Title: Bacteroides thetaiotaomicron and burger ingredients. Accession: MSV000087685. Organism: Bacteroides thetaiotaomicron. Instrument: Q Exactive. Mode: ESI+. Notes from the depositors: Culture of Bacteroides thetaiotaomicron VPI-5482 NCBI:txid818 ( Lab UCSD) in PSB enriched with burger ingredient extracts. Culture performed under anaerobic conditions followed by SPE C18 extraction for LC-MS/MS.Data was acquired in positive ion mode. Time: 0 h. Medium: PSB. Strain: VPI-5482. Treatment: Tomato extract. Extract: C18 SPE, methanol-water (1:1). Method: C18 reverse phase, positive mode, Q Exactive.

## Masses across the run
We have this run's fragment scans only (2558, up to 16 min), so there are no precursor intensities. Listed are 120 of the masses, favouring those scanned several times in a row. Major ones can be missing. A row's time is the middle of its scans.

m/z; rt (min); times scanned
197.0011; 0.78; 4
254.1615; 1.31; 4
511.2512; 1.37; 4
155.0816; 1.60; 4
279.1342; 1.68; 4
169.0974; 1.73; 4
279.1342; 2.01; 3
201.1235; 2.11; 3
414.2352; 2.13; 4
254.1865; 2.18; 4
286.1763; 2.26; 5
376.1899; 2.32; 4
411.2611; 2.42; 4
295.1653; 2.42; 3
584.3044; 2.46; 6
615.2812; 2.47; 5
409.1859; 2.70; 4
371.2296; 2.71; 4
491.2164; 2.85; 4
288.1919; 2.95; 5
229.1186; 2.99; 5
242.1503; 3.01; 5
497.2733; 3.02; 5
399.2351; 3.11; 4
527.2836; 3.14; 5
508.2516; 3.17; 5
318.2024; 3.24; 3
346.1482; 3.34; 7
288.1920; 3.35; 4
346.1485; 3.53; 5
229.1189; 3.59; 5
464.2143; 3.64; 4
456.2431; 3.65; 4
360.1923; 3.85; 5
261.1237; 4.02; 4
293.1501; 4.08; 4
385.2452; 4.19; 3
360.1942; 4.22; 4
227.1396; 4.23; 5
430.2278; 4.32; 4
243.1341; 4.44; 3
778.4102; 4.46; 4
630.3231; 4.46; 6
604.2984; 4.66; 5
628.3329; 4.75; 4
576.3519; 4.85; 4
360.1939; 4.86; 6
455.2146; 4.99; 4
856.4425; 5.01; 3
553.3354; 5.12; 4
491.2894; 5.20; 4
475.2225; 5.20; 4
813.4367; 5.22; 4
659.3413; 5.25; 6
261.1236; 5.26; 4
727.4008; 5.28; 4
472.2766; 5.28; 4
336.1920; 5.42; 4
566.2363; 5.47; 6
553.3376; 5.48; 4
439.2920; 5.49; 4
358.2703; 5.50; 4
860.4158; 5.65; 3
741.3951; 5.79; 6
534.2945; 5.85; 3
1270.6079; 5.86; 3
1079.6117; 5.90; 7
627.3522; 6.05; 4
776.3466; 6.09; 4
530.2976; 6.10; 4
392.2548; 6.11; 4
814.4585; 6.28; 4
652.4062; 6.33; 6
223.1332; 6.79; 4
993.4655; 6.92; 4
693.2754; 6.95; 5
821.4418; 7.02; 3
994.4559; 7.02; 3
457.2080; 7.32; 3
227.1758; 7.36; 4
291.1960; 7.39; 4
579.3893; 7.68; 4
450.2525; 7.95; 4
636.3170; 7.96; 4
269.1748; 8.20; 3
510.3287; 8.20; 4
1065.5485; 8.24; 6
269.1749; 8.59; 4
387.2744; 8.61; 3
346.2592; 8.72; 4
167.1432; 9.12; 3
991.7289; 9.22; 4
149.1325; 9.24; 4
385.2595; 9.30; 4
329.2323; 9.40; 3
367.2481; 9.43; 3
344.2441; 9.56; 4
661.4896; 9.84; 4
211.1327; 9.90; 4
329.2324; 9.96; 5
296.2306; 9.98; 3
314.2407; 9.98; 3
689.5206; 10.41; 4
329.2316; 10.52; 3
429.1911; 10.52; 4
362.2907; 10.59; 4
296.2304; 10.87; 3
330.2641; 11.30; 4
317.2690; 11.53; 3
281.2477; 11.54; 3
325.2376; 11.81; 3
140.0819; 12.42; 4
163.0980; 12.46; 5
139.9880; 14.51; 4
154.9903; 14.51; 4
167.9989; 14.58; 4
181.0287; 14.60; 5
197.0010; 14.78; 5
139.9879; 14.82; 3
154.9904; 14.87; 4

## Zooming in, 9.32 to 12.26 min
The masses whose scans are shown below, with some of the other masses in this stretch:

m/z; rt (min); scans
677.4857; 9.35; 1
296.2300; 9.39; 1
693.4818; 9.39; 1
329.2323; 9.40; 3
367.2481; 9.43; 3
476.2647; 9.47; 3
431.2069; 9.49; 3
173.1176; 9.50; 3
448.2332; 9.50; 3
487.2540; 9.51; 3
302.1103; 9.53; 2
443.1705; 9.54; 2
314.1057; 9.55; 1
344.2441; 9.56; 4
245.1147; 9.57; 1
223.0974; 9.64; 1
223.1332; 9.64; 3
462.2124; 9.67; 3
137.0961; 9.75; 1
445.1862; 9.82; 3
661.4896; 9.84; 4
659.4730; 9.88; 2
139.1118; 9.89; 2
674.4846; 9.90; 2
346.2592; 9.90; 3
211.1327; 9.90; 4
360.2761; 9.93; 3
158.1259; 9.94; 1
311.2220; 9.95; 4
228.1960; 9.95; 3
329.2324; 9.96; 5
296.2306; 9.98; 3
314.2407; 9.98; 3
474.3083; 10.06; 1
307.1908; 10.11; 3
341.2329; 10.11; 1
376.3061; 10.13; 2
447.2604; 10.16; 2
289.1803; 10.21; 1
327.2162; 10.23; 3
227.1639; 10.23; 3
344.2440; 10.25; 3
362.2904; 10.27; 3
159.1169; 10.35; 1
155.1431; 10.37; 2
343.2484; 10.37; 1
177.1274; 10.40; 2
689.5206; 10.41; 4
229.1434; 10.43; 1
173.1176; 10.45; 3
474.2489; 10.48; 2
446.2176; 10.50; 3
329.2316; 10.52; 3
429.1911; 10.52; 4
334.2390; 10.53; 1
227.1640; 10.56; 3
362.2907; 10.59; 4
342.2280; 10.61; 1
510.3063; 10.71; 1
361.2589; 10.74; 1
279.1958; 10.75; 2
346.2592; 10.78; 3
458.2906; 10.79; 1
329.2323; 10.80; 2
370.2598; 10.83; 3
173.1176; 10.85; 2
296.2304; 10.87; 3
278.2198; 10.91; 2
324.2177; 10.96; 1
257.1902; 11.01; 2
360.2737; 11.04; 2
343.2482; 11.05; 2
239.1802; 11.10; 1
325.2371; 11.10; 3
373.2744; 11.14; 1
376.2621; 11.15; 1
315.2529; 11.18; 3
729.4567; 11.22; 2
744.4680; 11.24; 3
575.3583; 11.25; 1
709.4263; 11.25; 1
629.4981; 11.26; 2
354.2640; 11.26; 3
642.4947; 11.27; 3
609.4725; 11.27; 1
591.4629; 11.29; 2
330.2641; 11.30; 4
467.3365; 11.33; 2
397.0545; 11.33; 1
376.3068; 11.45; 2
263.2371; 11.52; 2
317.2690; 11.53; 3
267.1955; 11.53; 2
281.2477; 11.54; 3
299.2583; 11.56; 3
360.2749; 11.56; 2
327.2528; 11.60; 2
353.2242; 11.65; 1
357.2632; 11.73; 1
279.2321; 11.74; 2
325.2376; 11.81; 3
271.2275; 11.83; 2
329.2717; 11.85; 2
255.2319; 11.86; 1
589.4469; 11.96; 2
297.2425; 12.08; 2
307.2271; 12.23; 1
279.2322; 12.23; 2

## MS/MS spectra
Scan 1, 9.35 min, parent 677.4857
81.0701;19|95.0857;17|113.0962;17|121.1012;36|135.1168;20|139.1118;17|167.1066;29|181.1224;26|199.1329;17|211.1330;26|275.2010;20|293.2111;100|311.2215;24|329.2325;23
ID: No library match. Tentative formulas, best first: C36H69O11+ 0.37; C35H70N2O8P+ 0.12. Small ions: 139.1118 C9H15O+, 135.1168 C10H15+, 121.1012 C9H13+, 113.0962 C7H13O+, 95.0857 C7H11+, 81.0701 C6H9+.

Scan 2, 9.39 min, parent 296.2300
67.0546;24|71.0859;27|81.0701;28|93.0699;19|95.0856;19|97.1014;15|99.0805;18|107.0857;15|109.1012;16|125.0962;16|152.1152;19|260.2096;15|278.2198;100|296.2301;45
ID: Composition C18H31O3+; not identified further. What was isolated is the M+1 isotope of that ion.

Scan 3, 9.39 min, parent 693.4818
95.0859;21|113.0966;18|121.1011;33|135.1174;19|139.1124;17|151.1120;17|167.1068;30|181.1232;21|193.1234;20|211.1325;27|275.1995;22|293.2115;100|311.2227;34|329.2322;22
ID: Ion formula probably C36H69O12+. Confidence 0.74.
Possible structures for C18H34O6 [2M+H]+ (probability):
CCCCCC(O)C(O)C1OC1C(O)CCCCCCCC(=O)O 14%
something else 86%
Peak assignments:
329.2322 = C18H33O5+
311.2227 = C18H31O4+
293.2115 = C18H29O3+
211.1325 = C12H19O3+
193.1234 = C12H17O2+
181.1232 = C11H17O2+
167.1068 = C10H15O2+
151.1120 = C10H15O+
139.1124 = C9H15O+
135.1174 = C10H15+
121.1011 = C9H13+
113.0966 = C7H13O+
95.0859 = C7H11+

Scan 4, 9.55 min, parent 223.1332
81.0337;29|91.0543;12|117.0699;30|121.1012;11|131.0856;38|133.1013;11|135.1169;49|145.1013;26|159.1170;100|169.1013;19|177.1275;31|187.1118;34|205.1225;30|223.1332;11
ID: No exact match. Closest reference: Damsin, C=C1C(=O)OC2C1CCC(C)C1CCC(=O)C12C ([M+H]+ 249.1485), shifted by -26.0157 (-C2H2). Likely C13H18O3, observed as [M+H]+. Suggests C2H2 fewer. The scaffold is a hypothesis.
Peak assignments:
223.1332 = C13H19O3+ (precursor)
205.1225 = C13H17O2+ (loss of H2O)
187.1118 = C13H15O+ (loss of 2 H2O)
177.1275 = C12H17O+ (loss of CH2O2)
169.1013 = C13H13+ (loss of 3 H2O)
159.1170 = C12H15+ (loss of CH2O2 + H2O)
145.1013 = C11H13+ (loss of C2H6O3)
135.1169 = C10H15+ (loss of C3H4O3)
133.1013 = C10H13+ (loss of C3H6O3)
131.0856 = C10H11+ (loss of C3H8O3)
121.1012 = C9H13+
117.0699 = C9H9+
91.0543 = C7H7+

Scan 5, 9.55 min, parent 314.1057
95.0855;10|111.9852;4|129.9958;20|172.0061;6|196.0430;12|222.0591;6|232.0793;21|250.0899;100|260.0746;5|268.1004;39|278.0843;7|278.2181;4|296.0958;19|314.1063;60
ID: Ion C14H20NO5S+, likely [M+H]+ of C14H19NO5S; structure open. Confidence 0.81.
Possible structures for C14H19NO5S [M+H]+ (probability):
O=C(O)CCCCCCCCC(=O)c1nc(C(=O)O)cs1 (in silico) 15%
something else 85%
Peak assignments:
314.1063 = C14H20NO5S+ (precursor)
296.0958 = C14H18NO4S+ (loss of H2O)
278.0843 = C14H16NO3S+ (loss of 2 H2O)
268.1004 = C13H18NO3S+ (loss of CH2O2)
260.0746 = C14H14NO2S+ (loss of 3 H2O)
250.0899 = C13H16NO2S+ (loss of CH2O2 + H2O)
232.0793 = C13H14NOS+
222.0591 = C11H12NO2S+ (loss of C3H8O3)
196.0430 = C9H10NO2S+
172.0061 = C6H6NO3S+
129.9958 = C4H4NO2S+
111.9852 = C4H2NOS+
95.0855 = C7H11+

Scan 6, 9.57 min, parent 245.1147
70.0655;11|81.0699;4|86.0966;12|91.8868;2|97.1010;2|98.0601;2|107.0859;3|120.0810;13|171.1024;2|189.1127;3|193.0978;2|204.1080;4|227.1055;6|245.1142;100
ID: Appears at about the same time as scan 4, and together they fit one molecule, C13H18O3, as [M+H]+ there and [M+Na]+ here. Without that clue: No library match. No formula scored well. Small ions: 171.1024 C9H15O3+, 120.0810 C8H10N+, 107.0859 C8H11+, 98.0601 C5H8NO+, 97.1010 C7H13+, 86.0966 C5H12N+, 81.0699 C6H9+, 70.0655 C4H8N+. Possible markers: 120.0810 (phenylalanine immonium), 86.0966 (leucine or isoleucine immonium), 70.0655 (proline immonium).

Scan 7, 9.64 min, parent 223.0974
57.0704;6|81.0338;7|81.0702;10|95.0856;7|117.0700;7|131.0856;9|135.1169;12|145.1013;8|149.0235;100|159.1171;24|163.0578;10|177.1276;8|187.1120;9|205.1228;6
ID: Ion C12H15O4+, likely [M+H]+ of C12H14O4; structure open. Confidence 0.74.
Peak assignments:
149.0235 = C8H5O3+ (loss of C4H10O)
145.1013 = C11H13+ (loss of CH2O4)
135.1169 = C10H15+ (loss of C2O4)
131.0856 = C10H11+ (loss of C2H4O4)
117.0700 = C9H9+
95.0856 = C7H11+
81.0702 = C6H9+
81.0338 = C5H5O+
57.0704 = C4H9+

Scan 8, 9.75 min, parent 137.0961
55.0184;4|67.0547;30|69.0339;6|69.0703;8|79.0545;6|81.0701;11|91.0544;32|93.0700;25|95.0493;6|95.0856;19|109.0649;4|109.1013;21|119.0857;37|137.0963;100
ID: Composition C9H13O+; not identified further. Confidence 1.00.
Peak assignments:
137.0963 = C9H13O+ (precursor)
119.0857 = C9H11+ (loss of H2O)
109.1013 = C8H13+ (loss of CO)
109.0649 = C7H9O+ (loss of C2H4)
95.0856 = C7H11+ (loss of C2H2O)
95.0493 = C6H7O+ (loss of C3H6)
93.0700 = C7H9+ (loss of C2H4O)
91.0544 = C7H7+ (loss of C2H6O)
81.0701 = C6H9+ (loss of C3H4O)
79.0545 = C6H7+ (loss of C3H6O)
69.0703 = C5H9+ (loss of C4H4O)
69.0339 = C4H5O+ (loss of C5H8)
67.0547 = C5H7+ (loss of C4H6O)
55.0184 = C3H3O+ (loss of C6H10)

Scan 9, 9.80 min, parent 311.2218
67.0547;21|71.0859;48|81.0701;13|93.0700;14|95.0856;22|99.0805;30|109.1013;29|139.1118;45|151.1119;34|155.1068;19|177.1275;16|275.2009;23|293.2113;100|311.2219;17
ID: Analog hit: FA 18:2;O | [M+H]+ | delta +13.9793 | +O -H2. Ion C18H31O4+, neutral C18H30O4. Treat the relationship as a lead only.
Peak assignments:
311.2219 = C18H31O4+ (precursor)
293.2113 = C18H29O3+ (loss of H2O)
275.2009 = C18H27O2+ (loss of 2 H2O)
177.1275 = C12H17O+
151.1119 = C10H15O+
109.1013 = C8H13+
99.0805 = C6H11O+
95.0856 = C7H11+
93.0700 = C7H9+
81.0701 = C6H9+
71.0859 = C5H11+
67.0547 = C5H7+

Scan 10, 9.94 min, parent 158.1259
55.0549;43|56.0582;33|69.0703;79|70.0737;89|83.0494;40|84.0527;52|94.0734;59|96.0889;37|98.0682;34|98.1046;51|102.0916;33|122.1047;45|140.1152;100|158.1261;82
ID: Composition C9H17O2+; not identified further. What was isolated is the M+1 isotope of that ion.

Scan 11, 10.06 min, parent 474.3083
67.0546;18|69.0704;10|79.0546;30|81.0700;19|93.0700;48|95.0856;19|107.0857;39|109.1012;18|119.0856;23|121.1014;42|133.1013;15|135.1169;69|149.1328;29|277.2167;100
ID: Ion C24H44NO8+, likely [M+NH4]+ of C24H40O8; structure open. Confidence 0.96.
Peak assignments:
277.2167 = C18H29O2+
149.1328 = C11H17+
135.1169 = C10H15+
133.1013 = C10H13+
121.1014 = C9H13+
119.0856 = C9H11+
109.1012 = C8H13+
107.0857 = C8H11+
95.0856 = C7H11+
93.0700 = C7H9+
81.0700 = C6H9+
79.0546 = C6H7+
69.0704 = C5H9+
67.0546 = C5H7+

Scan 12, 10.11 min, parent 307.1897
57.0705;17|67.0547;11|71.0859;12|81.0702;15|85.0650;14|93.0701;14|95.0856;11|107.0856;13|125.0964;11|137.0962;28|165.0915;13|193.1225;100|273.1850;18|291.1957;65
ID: Composition C18H27O4+; not identified further. Confidence 0.96.
Peak assignments:
193.1225 = C12H17O2+
165.0915 = C10H13O2+
137.0962 = C9H13O+
125.0964 = C8H13O+
107.0856 = C8H11+
95.0856 = C7H11+
93.0701 = C7H9+
85.0650 = C5H9O+
81.0702 = C6H9+
71.0859 = C5H11+
67.0547 = C5H7+
57.0705 = C4H9+

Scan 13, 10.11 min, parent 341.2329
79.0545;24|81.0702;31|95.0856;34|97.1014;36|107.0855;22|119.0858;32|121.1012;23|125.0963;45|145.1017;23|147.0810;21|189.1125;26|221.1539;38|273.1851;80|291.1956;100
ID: Ion formula probably C19H33O5+. Confidence 0.50.
Peak assignments:
291.1956 = C18H27O3+
273.1851 = C18H25O2+
221.1539 = C14H21O2+
189.1125 = C9H17O4+
147.0810 = C10H11O+
145.1017 = C11H13+
125.0963 = C8H13O+
121.1012 = C9H13+
119.0858 = C9H11+
107.0855 = C8H11+
97.1014 = C7H13+
95.0856 = C7H11+
81.0702 = C6H9+
79.0545 = C6H7+

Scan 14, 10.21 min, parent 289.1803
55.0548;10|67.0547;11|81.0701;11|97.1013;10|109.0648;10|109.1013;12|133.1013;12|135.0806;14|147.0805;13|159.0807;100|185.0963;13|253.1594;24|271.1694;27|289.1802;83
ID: Composition C18H25O3+; not identified further. Confidence 1.00.
Peak assignments:
289.1802 = C18H25O3+ (precursor)
271.1694 = C18H23O2+ (loss of H2O)
253.1594 = C18H21O+ (loss of 2 H2O)
185.0963 = C13H13O+
159.0807 = C11H11O+
147.0805 = C10H11O+
135.0806 = C9H11O+
133.1013 = C10H13+
109.1013 = C8H13+
109.0648 = C7H9O+
97.1013 = C7H13+
81.0701 = C6H9+
67.0547 = C5H7+
55.0548 = C4H7+

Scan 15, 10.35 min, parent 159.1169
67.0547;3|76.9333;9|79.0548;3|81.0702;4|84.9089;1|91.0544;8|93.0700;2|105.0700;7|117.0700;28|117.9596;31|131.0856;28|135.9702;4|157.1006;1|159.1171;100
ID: Composition C12H15+; not identified further. Confidence 0.96.
Peak assignments:
159.1171 = C12H15+ (precursor)
131.0856 = C10H11+ (loss of C2H4)
117.0700 = C9H9+ (loss of C3H6)
105.0700 = C8H9+ (loss of C4H6)
93.0700 = C7H9+ (loss of C5H6)
91.0544 = C7H7+ (loss of C5H8)
81.0702 = C6H9+ (loss of C6H6)
79.0548 = C6H7+ (loss of C6H8)
67.0547 = C5H7+ (loss of C7H8)

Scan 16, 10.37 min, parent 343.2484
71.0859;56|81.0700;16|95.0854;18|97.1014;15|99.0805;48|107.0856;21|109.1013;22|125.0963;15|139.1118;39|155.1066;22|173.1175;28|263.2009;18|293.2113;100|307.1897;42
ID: Ion C19H35O5+, likely [M+H]+ of C19H34O5; structure open. Confidence 0.94.
Peak assignments:
293.2113 = C18H29O3+
263.2009 = C17H27O2+
173.1175 = C9H17O3+
155.1066 = C9H15O2+
139.1118 = C9H15O+
125.0963 = C8H13O+
109.1013 = C8H13+
107.0856 = C8H11+
99.0805 = C6H11O+
97.1014 = C7H13+
95.0854 = C7H11+
81.0700 = C6H9+
71.0859 = C5H11+

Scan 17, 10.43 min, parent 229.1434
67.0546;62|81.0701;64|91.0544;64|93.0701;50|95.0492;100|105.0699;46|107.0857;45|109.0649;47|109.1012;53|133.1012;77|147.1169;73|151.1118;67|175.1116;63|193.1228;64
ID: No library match. No formula scored well. Precursor loses 2 H2O to 193.1228, 3 H2O to 175.1116. Small ions: 151.1118 C10H15O+, 109.1012 C8H13+, 109.0649 C7H9O+, 107.0857 C8H11+, 95.0492 C6H7O+, 93.0701 C7H9+, 81.0701 C6H9+, 67.0546 C5H7+.

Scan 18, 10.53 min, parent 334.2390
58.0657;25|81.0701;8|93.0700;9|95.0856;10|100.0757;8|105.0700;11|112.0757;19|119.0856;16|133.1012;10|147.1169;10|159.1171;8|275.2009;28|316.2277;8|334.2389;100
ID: Ion formula probably C20H32NO3+. Confidence 0.80.
Peak assignments:
334.2389 = C20H32NO3+ (precursor)
316.2277 = C20H30NO2+ (loss of H2O)
275.2009 = C18H27O2+ (loss of C2H5NO)
159.1171 = C12H15+
147.1169 = C11H15+
133.1012 = C10H13+
119.0856 = C9H11+
112.0757 = C6H10NO+
105.0700 = C8H9+
100.0757 = C5H10NO+
95.0856 = C7H11+
93.0700 = C7H9+
81.0701 = C6H9+
58.0657 = C3H8N+

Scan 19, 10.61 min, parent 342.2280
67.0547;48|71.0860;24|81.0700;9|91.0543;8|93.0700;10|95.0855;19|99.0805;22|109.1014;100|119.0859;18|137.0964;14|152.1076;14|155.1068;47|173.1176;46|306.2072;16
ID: Ion C18H32NO5+, likely [M+H]+ of C18H31NO5; structure open. Confidence 0.89.
Peak assignments:
306.2072 = C18H28NO3+ (loss of 2 H2O)
173.1176 = C9H17O3+
155.1068 = C9H15O2+
152.1076 = C9H14NO+
137.0964 = C9H13O+
119.0859 = C9H11+
109.1014 = C8H13+
99.0805 = C6H11O+
95.0855 = C7H11+
93.0700 = C7H9+
91.0543 = C7H7+
81.0700 = C6H9+
71.0860 = C5H11+
67.0547 = C5H7+

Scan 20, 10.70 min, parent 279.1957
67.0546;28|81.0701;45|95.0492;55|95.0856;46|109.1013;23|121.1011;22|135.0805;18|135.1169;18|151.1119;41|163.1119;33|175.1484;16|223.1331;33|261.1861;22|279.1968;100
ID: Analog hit: FA 18:3;O2 | [M+H-H2O]+ | delta -14.0157 | -CH2. Ion formula C17H27O3+. The link is tentative.
Peak assignments:
279.1968 = C17H27O3+ (precursor)
261.1861 = C17H25O2+ (loss of H2O)
223.1331 = C13H19O3+ (loss of C4H8)
163.1119 = C11H15O+
151.1119 = C10H15O+
135.1169 = C10H15+
135.0805 = C9H11O+
121.1011 = C9H13+
109.1013 = C8H13+
95.0856 = C7H11+
95.0492 = C6H7O+
81.0701 = C6H9+
67.0546 = C5H7+

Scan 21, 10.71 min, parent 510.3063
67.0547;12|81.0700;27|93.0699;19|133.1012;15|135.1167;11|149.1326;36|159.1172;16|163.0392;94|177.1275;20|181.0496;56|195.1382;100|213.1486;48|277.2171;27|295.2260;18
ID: Ion C27H44NO8+, likely [M+NH4]+ of C27H40O8; structure open. Confidence 0.96.
Peak assignments:
295.2260 = C18H31O3+
277.2171 = C18H29O2+
213.1486 = C12H21O3+
195.1382 = C12H19O2+
181.0496 = C9H9O4+
177.1275 = C12H17O+
163.0392 = C9H7O3+
159.1172 = C12H15+
149.1326 = C11H17+
135.1167 = C10H15+
133.1012 = C10H13+
93.0699 = C7H9+
81.0700 = C6H9+
67.0547 = C5H7+

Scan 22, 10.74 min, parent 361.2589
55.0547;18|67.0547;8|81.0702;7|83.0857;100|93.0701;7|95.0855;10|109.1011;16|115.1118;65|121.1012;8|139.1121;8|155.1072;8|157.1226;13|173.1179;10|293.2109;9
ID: Ion formula probably C19H37O6+. Another ion of the same compound would help confirm this. Confidence 0.68.
Peak assignments:
293.2109 = C18H29O3+
173.1179 = C9H17O3+
157.1226 = C9H17O2+
155.1072 = C9H15O2+
139.1121 = C9H15O+
121.1012 = C9H13+
115.1118 = C7H15O+
109.1011 = C8H13+
95.0855 = C7H11+
93.0701 = C7H9+
83.0857 = C6H11+
81.0702 = C6H9+
67.0547 = C5H7+
55.0547 = C4H7+

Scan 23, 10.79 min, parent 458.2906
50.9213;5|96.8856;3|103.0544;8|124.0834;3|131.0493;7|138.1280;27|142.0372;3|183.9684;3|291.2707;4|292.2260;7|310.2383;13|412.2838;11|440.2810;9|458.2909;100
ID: Composition C27H40NO5+; not identified further. Confidence 0.99.
Peak assignments:
458.2909 = C27H40NO5+ (precursor)
440.2810 = C27H38NO4+ (loss of H2O)
412.2838 = C26H38NO3+ (loss of CH2O2)
310.2383 = C18H32NO3+
138.1280 = C9H16N+
131.0493 = C9H7O+
103.0544 = C8H7+

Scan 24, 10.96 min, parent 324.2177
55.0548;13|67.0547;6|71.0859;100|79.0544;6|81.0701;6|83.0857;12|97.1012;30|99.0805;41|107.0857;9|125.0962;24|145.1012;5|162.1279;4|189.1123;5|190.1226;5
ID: Ion formula probably C18H30NO4+. Confidence 0.74.
Peak assignments:
190.1226 = C12H16NO+
189.1123 = C9H17O4+
162.1279 = C11H16N+
145.1012 = C11H13+
125.0962 = C8H13O+
107.0857 = C8H11+
99.0805 = C6H11O+
97.1012 = C7H13+
83.0857 = C6H11+
81.0701 = C6H9+
79.0544 = C6H7+
71.0859 = C5H11+
67.0547 = C5H7+
55.0548 = C4H7+

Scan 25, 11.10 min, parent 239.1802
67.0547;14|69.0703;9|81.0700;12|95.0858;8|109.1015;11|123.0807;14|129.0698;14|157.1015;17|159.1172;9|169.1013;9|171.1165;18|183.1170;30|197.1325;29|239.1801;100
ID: Composition C18H23+; not identified further. Confidence 0.96.
Peak assignments:
239.1801 = C18H23+ (precursor)
197.1325 = C15H17+ (loss of C3H6)
183.1170 = C14H15+ (loss of C4H8)
171.1165 = C13H15+ (loss of C5H8)
169.1013 = C13H13+ (loss of C5H10)
159.1172 = C12H15+ (loss of C6H8)
157.1015 = C12H13+ (loss of C6H10)
129.0698 = C10H9+
109.1015 = C8H13+
95.0858 = C7H11+
81.0700 = C6H9+
69.0703 = C5H9+
67.0547 = C5H7+

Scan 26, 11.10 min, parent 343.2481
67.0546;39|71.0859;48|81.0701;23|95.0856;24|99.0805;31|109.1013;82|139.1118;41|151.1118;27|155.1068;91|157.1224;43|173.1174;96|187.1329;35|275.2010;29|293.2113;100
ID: Tentatively the lipid FA 18:2;O3 methyl ester (C19H34O5, [M+H]+). Confidence 0.51.
Peak assignments:
293.2113 = C18H29O3+
275.2010 = C18H27O2+
187.1329 = C10H19O3+
173.1174 = C9H17O3+
157.1224 = C9H17O2+
155.1068 = C9H15O2+
151.1118 = C10H15O+
139.1118 = C9H15O+
109.1013 = C8H13+
99.0805 = C6H11O+
95.0856 = C7H11+
81.0701 = C6H9+
71.0859 = C5H11+
67.0546 = C5H7+

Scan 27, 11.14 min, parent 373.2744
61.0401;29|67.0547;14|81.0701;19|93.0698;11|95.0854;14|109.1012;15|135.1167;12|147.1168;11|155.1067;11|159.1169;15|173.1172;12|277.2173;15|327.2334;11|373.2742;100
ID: Ion formula probably C24H37O3+. Confidence 0.88.
Peak assignments:
373.2742 = C24H37O3+ (precursor)
327.2334 = C22H31O2+ (loss of C2H6O)
277.2173 = C18H29O2+ (loss of C6H8O)
173.1172 = C9H17O3+
159.1169 = C12H15+
155.1067 = C9H15O2+
147.1168 = C11H15+
135.1167 = C10H15+
109.1012 = C8H13+
95.0854 = C7H11+
93.0698 = C7H9+
81.0701 = C6H9+
67.0547 = C5H7+

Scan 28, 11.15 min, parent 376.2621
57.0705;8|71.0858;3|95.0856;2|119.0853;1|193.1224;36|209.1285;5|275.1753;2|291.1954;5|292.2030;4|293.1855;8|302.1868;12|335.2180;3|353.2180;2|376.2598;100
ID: Ion C21H34N3O3+, likely [M+H]+ of C21H33N3O3; structure open. Confidence 0.76.
Possible structures for C21H33N3O3 [M+H]+ (probability):
CC(C)(C)C(=O)Nc1cc(NC(=O)C(C)(C)C)cc(NC(=O)C(C)(C)C)c1 33%
something else 67%
Peak assignments:
376.2598 = C21H34N3O3+ (precursor)
302.1868 = C17H24N3O2+ (loss of C4H10O)
293.1855 = C16H25N2O3+ (loss of C5H9N)
292.2030 = C16H26N3O2+ (loss of C5H8O)
291.1954 = C18H27O3+ (loss of C3H7N3)
275.1753 = C16H23N2O2+
209.1285 = C11H17N2O2+
193.1224 = C12H17O2+
119.0853 = C9H11+
95.0856 = C7H11+
71.0858 = C5H11+
57.0705 = C4H9+

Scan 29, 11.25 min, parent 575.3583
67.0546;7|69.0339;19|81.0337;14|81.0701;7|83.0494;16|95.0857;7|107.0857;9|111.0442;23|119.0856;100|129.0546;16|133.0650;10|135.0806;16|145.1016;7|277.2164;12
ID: Ion formula probably C33H51O8+. Confidence 0.55.
Peak assignments:
277.2164 = C18H29O2+
145.1016 = C11H13+
135.0806 = C9H11O+
133.0650 = C9H9O+
129.0546 = C6H9O3+
119.0856 = C9H11+
111.0442 = C6H7O2+
107.0857 = C8H11+
95.0857 = C7H11+
83.0494 = C5H7O+
81.0701 = C6H9+
81.0337 = C5H5O+
69.0339 = C4H5O+
67.0546 = C5H7+

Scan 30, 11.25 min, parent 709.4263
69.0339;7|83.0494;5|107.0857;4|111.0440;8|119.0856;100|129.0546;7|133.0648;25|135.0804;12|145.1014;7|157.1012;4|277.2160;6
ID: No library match. Tentative formulas, best first: C37H61N2O11+ 0.08. Small ions: 145.1014 C11H13+, 135.0804 C9H11O+, 129.0546 C6H9O3+, 119.0856 C9H11+, 111.0440 C6H7O2+, 83.0494 C5H7O+, 69.0339 C4H5O+.

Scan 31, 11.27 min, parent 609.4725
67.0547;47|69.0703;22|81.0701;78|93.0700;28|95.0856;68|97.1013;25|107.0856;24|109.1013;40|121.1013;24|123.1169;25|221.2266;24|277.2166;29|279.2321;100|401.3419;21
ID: Composition C36H65O7+; not identified further. Another ion of the same compound would help confirm this. Confidence 0.90.
Peak assignments:
401.3419 = C27H45O2+
279.2321 = C18H31O2+
277.2166 = C18H29O2+
221.2266 = C16H29+
123.1169 = C9H15+
121.1013 = C9H13+
109.1013 = C8H13+
107.0856 = C8H11+
97.1013 = C7H13+
95.0856 = C7H11+
93.0700 = C7H9+
81.0701 = C6H9+
69.0703 = C5H9+
67.0547 = C5H7+

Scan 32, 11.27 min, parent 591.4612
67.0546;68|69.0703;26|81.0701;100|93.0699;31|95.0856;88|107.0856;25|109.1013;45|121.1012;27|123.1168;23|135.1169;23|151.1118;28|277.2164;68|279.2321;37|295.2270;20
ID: Composition C36H63O6+; not identified further. Confidence 0.99.
Peak assignments:
295.2270 = C18H31O3+
279.2321 = C18H31O2+
277.2164 = C18H29O2+
151.1118 = C10H15O+
135.1169 = C10H15+
123.1168 = C9H15+
121.1012 = C9H13+
109.1013 = C8H13+
107.0856 = C8H11+
95.0856 = C7H11+
93.0699 = C7H9+
81.0701 = C6H9+
69.0703 = C5H9+
67.0546 = C5H7+

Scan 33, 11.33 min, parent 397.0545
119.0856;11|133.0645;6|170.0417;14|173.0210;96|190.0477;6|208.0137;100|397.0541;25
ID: Putatively Fluopyram (C16H11ClF6N2O, [M+H]+): O=C(NCCc1ncc(C(F)(F)F)cc1Cl)c1ccccc1C(F)(F)F.
Peak assignments:
397.0541 = C16H12ClF6N2O+ (precursor)
208.0137 = C8H6ClF3N+ (piece *CCc1ncc(C(F)(F)F)cc1Cl)
190.0477 = C8H7F3NO+ (piece *NC(=O)c1ccccc1C(F)(F)F)
173.0210 = C8H4F3O+ (piece *C(=O)c1ccccc1C(F)(F)F)
170.0417 = C8H6F2NO+

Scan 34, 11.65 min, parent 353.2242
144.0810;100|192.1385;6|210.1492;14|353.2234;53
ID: Ion formula probably C22H29N2O2+. Confidence 0.79.
Peak assignments:
353.2234 = C22H29N2O2+ (precursor)
210.1492 = C12H20NO2+
192.1385 = C12H18NO+
144.0810 = C10H10N+

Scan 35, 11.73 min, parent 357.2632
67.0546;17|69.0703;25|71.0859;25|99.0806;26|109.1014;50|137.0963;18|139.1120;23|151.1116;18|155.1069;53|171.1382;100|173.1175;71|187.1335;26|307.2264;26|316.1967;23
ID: Ion formula probably C18H38NaO5+. Another ion of the same compound would help confirm this. Confidence 0.52.
Peak assignments:
187.1335 = C10H19O3+
173.1175 = C9H17O3+
171.1382 = C10H19O2+
155.1069 = C9H15O2+
151.1116 = C10H15O+
139.1120 = C9H15O+
137.0963 = C9H13O+
109.1014 = C8H13+
99.0806 = C6H11O+
71.0859 = C5H11+
69.0703 = C5H9+
67.0546 = C5H7+

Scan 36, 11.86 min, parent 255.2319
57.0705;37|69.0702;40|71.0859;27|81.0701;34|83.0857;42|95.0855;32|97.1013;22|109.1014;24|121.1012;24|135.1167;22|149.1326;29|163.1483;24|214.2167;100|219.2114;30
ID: Composition C16H31O2+; not identified further. Confidence 1.00. Class: Fatty Acyls.
Peak assignments:
219.2114 = C16H27+ (loss of 2 H2O)
135.1167 = C10H15+
121.1012 = C9H13+
109.1014 = C8H13+
97.1013 = C7H13+
95.0855 = C7H11+
83.0857 = C6H11+
81.0701 = C6H9+
71.0859 = C5H11+
69.0702 = C5H9+
57.0705 = C4H9+

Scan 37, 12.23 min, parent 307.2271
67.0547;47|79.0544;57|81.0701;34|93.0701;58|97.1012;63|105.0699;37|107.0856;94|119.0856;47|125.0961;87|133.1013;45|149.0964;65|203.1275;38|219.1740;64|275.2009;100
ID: Tentatively the lipid FA 18:4;O methyl ester (C19H30O3, [M+H]+). Confidence 0.50.
Peak assignments:
275.2009 = C18H27O2+ (loss of CH4O)
219.1740 = C15H23O+ (loss of C4H8O2)
149.0964 = C10H13O+
133.1013 = C10H13+
125.0961 = C8H13O+
119.0856 = C9H11+
107.0856 = C8H11+
105.0699 = C8H9+
97.1012 = C7H13+
93.0701 = C7H9+
81.0701 = C6H9+
79.0544 = C6H7+
67.0547 = C5H7+

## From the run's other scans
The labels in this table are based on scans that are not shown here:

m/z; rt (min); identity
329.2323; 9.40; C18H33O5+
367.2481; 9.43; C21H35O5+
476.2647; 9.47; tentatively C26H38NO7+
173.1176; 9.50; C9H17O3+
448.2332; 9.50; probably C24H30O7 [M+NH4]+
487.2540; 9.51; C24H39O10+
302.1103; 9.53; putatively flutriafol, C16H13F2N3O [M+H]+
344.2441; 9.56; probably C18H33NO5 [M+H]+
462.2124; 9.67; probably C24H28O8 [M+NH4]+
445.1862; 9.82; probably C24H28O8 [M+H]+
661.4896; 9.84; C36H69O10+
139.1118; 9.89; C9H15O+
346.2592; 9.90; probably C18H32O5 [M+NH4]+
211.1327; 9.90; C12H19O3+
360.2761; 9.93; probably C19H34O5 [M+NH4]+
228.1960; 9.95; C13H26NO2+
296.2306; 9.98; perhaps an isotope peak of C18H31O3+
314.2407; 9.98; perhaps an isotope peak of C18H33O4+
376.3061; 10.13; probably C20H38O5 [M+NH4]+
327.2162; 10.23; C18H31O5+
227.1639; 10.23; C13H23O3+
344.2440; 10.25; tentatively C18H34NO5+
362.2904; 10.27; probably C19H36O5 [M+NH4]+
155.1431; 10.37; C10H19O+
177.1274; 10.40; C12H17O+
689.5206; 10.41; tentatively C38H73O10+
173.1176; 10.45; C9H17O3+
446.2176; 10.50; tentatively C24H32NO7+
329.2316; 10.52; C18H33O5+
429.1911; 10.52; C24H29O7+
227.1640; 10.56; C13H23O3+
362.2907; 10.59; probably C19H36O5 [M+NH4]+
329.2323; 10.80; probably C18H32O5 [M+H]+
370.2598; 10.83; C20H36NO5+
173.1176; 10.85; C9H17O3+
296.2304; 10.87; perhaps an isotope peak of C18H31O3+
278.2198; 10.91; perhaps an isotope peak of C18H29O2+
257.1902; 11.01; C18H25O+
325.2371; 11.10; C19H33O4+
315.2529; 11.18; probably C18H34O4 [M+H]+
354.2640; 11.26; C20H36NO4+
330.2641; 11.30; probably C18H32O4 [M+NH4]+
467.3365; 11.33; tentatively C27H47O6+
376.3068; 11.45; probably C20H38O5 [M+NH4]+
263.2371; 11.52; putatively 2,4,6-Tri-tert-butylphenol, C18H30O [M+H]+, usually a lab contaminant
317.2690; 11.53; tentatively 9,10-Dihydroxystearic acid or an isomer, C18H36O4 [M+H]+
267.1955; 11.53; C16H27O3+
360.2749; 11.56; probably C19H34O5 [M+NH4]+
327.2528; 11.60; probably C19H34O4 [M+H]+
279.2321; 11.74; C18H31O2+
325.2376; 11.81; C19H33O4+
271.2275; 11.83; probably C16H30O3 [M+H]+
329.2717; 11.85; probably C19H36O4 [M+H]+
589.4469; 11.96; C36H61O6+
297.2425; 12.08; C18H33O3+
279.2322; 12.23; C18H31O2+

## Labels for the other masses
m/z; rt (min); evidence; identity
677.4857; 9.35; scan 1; no label
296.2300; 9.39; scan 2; perhaps an isotope peak of C18H31O3+
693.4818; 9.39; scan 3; tentatively C36H69O12+
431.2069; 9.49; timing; probably [M+H]+ of the molecule that gives 448.2332 (C24H30O7)
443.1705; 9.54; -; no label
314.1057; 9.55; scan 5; probably C14H19NO5S [M+H]+
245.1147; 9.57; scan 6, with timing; probably [M+Na]+ of the molecule that gives 223.1332 (C13H18O3)
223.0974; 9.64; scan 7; probably C12H14O4 [M+H]+
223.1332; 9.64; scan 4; probably C13H18O3 [M+H]+
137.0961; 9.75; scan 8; C9H13O+
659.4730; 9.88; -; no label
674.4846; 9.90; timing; probably [2M+NH4]+ of the molecule that gives 346.2592 (C18H32O5)
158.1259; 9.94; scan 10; perhaps an isotope peak of C9H17O2+
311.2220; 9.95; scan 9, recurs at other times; probably C18H30O4 [M+H]+ (perhaps background, or a peak's tail)
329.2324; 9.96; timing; probably [M+H]+ of the molecule that gives 346.2592 (C18H32O5)
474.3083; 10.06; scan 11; probably C24H40O8 [M+NH4]+
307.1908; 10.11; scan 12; C18H27O4+
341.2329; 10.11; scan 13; tentatively C19H33O5+
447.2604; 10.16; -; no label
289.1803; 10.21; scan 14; C18H25O3+
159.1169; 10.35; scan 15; C12H15+
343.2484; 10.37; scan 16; probably C19H34O5 [M+H]+
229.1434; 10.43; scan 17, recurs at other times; no label (perhaps background, or a peak's tail)
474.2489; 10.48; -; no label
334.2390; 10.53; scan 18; tentatively C20H32NO3+
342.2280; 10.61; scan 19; probably C18H31NO5 [M+H]+
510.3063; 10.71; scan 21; probably C27H40O8 [M+NH4]+
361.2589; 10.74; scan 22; tentatively C19H37O6+
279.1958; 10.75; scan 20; C17H27O3+
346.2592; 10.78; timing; probably [M+NH4]+ of the molecule that gives 329.2323 (C18H32O5)
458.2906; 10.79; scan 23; C27H40NO5+
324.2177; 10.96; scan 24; tentatively C18H30NO4+
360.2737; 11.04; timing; probably [M+NH4]+ of the molecule that gives 343.2482 (tentatively FA 18:2;O3 methyl ester)
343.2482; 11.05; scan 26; tentatively FA 18:2;O3 methyl ester, C19H34O5 [M+H]+
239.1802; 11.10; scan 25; C18H23+
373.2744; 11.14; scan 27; tentatively C24H37O3+
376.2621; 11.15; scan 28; probably C21H33N3O3 [M+H]+
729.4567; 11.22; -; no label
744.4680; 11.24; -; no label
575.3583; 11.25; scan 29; tentatively C33H51O8+
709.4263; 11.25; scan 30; no label
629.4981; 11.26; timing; probably [2M+H]+ of the molecule that gives 315.2529 (C18H34O4)
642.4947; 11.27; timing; probably [2M+NH4]+ of the molecule that gives 330.2641 (C18H32O4)
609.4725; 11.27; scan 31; probably C36H65O7+
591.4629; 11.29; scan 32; C36H63O6+
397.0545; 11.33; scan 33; putatively Fluopyram, C16H11ClF6N2O [M+H]+
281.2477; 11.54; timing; probably [M+H-2H2O]+ of the molecule that gives 317.2690 (tentatively 9,10-Dihydroxystearic acid or an isomer)
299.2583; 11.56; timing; probably [M+H-H2O]+ of the molecule that gives 317.2690 (tentatively 9,10-Dihydroxystearic acid or an isomer)
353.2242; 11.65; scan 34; tentatively C22H29N2O2+
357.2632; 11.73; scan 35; tentatively C18H38NaO5+
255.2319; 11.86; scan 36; C16H31O2+
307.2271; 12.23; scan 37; tentatively FA 18:4;O methyl ester, C19H30O3 [M+H]+

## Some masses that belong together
- At 9.50 min, 2 masses probably come from one molecule, C24H30O7: 448.2332 [M+NH4]+ and 431.2069 [M+H]+.
- At 9.64 min, 2 masses probably come from one molecule, C13H18O3: 223.1332 [M+H]+ and 245.1147 [M+Na]+.
- At 9.90 min, 3 masses probably come from one molecule, C18H32O5: 346.2592 [M+NH4]+, 329.2324 [M+H]+ and 674.4846 [2M+NH4]+.
- At 10.80 min, 2 masses probably come from one molecule, C18H32O5: 329.2323 [M+H]+ and 346.2592 [M+NH4]+.
- At 11.05 min, 2 masses probably come from one molecule, tentatively FA 18:2;O3 methyl ester (C19H34O5): 343.2482 [M+H]+ and 360.2737 [M+NH4]+.
- At 11.18 min, 2 masses probably come from one molecule, C18H34O4: 315.2529 [M+H]+ and 629.4981 [2M+H]+.
- At 11.30 min, 2 masses probably come from one molecule, C18H32O4: 330.2641 [M+NH4]+ and 642.4947 [2M+NH4]+.
- At 11.53 min, 3 masses probably come from one molecule, tentatively 9,10-Dihydroxystearic acid or an isomer (C18H36O4): 317.2690 [M+H]+, 299.2583 [M+H-H2O]+ and 281.2477 [M+H-2H2O]+.